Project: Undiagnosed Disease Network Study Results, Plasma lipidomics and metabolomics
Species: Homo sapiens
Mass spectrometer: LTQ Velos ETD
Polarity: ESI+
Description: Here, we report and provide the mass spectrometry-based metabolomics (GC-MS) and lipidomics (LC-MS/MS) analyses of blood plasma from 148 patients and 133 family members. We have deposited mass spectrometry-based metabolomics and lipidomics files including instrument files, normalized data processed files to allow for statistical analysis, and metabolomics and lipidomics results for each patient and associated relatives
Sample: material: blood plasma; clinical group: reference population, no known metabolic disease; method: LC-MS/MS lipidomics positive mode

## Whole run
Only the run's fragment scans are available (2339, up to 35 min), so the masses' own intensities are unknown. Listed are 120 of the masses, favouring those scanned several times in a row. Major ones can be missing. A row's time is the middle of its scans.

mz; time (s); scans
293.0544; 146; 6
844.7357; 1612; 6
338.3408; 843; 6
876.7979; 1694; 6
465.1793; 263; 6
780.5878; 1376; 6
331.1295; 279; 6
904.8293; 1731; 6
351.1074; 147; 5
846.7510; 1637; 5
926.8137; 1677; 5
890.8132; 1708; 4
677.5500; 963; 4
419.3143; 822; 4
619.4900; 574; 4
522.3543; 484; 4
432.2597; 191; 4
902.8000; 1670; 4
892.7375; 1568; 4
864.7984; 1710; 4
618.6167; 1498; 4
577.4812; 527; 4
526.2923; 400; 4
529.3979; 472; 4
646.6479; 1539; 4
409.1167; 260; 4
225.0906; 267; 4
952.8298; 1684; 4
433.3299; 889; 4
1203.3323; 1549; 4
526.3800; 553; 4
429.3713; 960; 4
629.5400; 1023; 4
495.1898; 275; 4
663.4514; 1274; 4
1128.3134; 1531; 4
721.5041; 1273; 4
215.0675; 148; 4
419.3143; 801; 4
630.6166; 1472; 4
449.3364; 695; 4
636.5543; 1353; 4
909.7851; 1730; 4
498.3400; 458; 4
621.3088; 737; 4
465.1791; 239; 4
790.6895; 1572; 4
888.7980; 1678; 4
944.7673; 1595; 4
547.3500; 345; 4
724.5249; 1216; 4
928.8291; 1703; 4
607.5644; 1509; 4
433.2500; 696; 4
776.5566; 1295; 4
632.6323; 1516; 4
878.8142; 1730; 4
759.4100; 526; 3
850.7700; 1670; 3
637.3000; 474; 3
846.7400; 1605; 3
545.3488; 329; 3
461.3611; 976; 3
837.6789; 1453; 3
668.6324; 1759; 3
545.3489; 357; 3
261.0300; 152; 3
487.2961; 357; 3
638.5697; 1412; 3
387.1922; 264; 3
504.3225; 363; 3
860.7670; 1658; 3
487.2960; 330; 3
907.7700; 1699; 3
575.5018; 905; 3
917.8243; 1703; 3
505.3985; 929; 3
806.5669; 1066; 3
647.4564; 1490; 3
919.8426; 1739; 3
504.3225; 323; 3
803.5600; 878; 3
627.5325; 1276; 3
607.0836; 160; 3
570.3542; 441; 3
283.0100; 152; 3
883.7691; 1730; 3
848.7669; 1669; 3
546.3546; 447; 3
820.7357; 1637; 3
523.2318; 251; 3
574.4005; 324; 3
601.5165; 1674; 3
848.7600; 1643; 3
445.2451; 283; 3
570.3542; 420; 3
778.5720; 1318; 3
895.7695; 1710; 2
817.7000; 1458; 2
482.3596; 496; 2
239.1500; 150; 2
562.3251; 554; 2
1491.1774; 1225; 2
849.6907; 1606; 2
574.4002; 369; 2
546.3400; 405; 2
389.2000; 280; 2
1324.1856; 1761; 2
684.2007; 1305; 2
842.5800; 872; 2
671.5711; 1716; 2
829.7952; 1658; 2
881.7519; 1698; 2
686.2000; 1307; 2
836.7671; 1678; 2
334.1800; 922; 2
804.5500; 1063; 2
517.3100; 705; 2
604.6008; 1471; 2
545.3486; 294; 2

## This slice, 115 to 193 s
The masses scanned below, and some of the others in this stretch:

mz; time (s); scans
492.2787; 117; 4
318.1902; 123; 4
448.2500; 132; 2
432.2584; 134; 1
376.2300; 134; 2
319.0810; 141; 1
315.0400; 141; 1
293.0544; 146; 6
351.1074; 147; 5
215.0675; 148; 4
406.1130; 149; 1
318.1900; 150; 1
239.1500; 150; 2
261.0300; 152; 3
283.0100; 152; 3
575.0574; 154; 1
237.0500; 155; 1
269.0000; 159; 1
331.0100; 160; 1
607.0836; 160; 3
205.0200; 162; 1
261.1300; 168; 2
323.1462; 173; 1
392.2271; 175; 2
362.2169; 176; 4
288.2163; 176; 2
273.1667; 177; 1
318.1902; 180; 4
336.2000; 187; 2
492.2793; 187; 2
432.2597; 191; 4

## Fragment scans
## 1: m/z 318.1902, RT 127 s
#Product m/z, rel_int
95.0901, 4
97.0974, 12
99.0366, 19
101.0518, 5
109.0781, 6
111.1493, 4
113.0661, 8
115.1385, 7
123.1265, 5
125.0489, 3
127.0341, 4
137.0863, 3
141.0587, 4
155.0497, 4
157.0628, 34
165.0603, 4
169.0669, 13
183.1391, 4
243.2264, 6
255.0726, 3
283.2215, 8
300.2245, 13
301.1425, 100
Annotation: The ion is C15H28NO6+. A better scan would help confirm this. Much of the strong signal is not assigned to this ion.

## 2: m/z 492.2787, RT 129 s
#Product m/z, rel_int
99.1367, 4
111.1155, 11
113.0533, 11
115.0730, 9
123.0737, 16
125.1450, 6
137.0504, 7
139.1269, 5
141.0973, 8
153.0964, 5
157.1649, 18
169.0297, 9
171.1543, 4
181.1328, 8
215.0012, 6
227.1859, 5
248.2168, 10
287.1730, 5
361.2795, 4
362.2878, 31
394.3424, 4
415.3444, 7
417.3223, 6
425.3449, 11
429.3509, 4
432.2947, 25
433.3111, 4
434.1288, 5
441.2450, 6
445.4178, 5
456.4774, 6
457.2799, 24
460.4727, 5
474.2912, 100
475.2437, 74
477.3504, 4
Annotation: The ion is C23H42NO10+. A better scan would help confirm this.

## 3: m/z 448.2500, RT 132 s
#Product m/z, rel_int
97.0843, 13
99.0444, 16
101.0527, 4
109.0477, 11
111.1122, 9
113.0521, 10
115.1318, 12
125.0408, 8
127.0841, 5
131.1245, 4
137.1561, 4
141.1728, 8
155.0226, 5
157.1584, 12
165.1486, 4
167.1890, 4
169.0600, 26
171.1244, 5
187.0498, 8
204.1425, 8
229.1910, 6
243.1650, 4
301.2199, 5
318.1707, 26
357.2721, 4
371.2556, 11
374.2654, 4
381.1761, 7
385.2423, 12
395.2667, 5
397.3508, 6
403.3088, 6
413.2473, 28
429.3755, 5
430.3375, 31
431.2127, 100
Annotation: Low-mass fragments fit 169.0600 C7H9N2O3+, 157.1584 C10H21O+, 99.0444 C5H7O2+.

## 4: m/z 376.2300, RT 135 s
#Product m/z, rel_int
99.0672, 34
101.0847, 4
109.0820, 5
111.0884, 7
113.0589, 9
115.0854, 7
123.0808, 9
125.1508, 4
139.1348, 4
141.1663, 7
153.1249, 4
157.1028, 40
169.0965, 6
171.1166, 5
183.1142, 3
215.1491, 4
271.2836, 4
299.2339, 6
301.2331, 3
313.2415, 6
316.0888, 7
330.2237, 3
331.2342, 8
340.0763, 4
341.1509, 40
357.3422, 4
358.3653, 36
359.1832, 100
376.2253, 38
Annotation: Low-mass fragments fit 169.0965 C8H13N2O2+, 123.0808 C8H11O+.

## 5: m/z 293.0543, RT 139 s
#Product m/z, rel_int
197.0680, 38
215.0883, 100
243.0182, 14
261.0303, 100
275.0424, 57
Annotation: Likely inorganic or metal-containing ion. A better scan would help confirm this.

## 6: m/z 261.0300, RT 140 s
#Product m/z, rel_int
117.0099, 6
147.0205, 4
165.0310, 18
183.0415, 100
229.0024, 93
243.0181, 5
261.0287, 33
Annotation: Likely metal adduct ion.

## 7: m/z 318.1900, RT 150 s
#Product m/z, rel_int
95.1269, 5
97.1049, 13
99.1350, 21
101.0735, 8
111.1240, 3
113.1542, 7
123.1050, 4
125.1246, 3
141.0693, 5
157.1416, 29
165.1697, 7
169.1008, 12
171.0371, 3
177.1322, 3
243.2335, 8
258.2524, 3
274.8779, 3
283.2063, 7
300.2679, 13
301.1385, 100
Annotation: Tentative composition C15H28NO6+. A better scan would help confirm this. Much of the strong signal is not assigned to this ion.

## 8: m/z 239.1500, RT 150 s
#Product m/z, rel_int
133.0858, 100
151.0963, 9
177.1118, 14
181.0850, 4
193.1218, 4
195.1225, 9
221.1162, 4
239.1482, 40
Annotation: Low-mass fragments fit 151.0963 C6H15O4+, 133.0858 C6H13O3+.

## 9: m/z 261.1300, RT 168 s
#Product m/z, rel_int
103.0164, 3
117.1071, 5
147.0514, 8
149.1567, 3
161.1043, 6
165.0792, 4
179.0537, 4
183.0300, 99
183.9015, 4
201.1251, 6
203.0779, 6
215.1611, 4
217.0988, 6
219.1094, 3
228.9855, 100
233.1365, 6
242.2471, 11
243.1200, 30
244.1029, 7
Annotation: The ion is C10H22NaO6+. Another ion of the same compound would help confirm this.

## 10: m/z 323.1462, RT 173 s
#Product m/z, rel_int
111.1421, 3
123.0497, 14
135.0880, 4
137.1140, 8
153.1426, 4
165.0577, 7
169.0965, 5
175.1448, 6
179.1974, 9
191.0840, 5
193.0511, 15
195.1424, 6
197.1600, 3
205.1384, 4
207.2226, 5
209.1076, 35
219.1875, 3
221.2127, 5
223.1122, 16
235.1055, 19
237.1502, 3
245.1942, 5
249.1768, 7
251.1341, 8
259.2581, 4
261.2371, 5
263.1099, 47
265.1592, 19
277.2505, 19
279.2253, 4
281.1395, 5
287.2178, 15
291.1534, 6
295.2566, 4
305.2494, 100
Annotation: Tentative composition C15H24NaO6+. A better scan would help confirm this. Much of the strong signal is not assigned to this ion.

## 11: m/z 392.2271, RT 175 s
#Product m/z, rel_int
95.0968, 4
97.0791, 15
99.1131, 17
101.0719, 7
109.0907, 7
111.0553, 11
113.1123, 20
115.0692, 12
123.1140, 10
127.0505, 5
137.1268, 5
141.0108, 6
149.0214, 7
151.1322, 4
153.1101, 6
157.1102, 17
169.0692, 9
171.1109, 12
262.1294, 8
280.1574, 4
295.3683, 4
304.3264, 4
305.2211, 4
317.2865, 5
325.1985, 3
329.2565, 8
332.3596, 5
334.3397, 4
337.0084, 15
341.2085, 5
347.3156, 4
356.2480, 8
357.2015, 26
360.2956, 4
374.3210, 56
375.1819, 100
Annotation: Low-mass fragments fit 127.0505 C5H7N2O2+, 111.0553 C5H7N2O+.

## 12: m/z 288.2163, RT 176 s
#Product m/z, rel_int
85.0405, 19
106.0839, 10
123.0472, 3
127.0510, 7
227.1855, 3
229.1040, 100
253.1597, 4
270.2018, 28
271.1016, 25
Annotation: Tentative composition C15H30NO4+. A better scan would help confirm this.

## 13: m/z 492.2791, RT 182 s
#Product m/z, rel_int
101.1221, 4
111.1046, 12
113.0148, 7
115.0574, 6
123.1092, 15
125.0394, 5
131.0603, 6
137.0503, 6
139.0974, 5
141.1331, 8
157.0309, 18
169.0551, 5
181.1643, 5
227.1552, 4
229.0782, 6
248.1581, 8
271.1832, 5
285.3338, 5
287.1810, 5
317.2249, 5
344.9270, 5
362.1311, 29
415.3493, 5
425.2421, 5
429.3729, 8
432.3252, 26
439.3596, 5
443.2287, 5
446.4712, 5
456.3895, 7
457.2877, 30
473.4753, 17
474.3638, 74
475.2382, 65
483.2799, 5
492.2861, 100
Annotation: Low-mass fragments fit 139.0974 C6H11N4+, 131.0603 C8H7N2+.

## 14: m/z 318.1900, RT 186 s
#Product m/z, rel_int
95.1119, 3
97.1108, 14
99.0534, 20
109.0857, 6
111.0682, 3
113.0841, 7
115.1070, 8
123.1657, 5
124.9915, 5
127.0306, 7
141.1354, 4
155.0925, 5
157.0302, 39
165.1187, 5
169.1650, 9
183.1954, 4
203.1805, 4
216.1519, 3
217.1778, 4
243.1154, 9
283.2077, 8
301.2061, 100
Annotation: The ion is C15H28NO6+. A better scan would help confirm this. Much of the strong signal is not assigned to this ion.

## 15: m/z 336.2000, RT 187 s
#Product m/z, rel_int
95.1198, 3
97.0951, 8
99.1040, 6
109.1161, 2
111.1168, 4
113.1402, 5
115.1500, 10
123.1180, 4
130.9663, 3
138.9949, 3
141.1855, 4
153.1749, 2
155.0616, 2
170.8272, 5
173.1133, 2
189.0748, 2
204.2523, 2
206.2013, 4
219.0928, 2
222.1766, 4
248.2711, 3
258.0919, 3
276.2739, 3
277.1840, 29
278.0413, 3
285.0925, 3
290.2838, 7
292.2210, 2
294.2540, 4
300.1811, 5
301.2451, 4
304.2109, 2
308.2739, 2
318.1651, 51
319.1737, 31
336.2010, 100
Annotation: Tentative composition C15H30NO7+. Another ion of the same compound would help confirm this.

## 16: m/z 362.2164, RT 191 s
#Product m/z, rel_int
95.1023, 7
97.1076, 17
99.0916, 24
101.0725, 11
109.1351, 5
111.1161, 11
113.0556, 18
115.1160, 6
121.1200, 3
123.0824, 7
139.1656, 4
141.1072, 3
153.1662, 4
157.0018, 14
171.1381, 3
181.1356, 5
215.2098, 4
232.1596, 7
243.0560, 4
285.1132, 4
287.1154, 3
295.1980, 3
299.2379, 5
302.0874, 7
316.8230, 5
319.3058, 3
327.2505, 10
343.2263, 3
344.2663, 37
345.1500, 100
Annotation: The ion is C17H32NO7+. A better scan would help confirm this. Much of the strong signal is not assigned to this ion.

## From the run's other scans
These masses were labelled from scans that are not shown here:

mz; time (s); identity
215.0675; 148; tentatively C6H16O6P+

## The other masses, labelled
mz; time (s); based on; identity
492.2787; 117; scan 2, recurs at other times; probably C23H42NO10+ (perhaps background, or a peak's tail)
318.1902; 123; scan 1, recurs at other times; probably C15H28NO6+ (the spectrum may be mixed) (perhaps background, or a peak's tail)
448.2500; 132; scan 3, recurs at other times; unlabelled (perhaps background, or a peak's tail)
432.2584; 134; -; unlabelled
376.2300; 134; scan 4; unlabelled
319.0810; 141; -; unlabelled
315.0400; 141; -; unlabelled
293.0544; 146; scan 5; probably an inorganic or metal-containing ion
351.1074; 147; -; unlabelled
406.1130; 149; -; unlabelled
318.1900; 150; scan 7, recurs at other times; tentatively C15H28NO6+ (the spectrum may be mixed) (perhaps background, or a peak's tail)
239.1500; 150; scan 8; unlabelled
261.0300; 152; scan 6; probably a metal adduct ion
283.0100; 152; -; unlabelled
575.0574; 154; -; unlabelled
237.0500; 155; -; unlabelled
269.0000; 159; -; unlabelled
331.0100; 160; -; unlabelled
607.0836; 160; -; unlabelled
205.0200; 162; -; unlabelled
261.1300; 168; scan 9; probably C10H22NaO6+
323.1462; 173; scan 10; tentatively C15H24NaO6+ (the spectrum may be mixed)
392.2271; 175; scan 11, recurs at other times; unlabelled (perhaps background, or a peak's tail)
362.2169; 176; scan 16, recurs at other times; probably C17H32NO7+ (the spectrum may be mixed) (perhaps background, or a peak's tail)
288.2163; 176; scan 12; tentatively C15H30NO4+
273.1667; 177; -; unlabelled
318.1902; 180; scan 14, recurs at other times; probably C15H28NO6+ (the spectrum may be mixed) (perhaps background, or a peak's tail)
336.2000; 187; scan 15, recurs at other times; tentatively C15H30NO7+ (perhaps background, or a peak's tail)
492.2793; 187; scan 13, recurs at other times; unlabelled (perhaps background, or a peak's tail)
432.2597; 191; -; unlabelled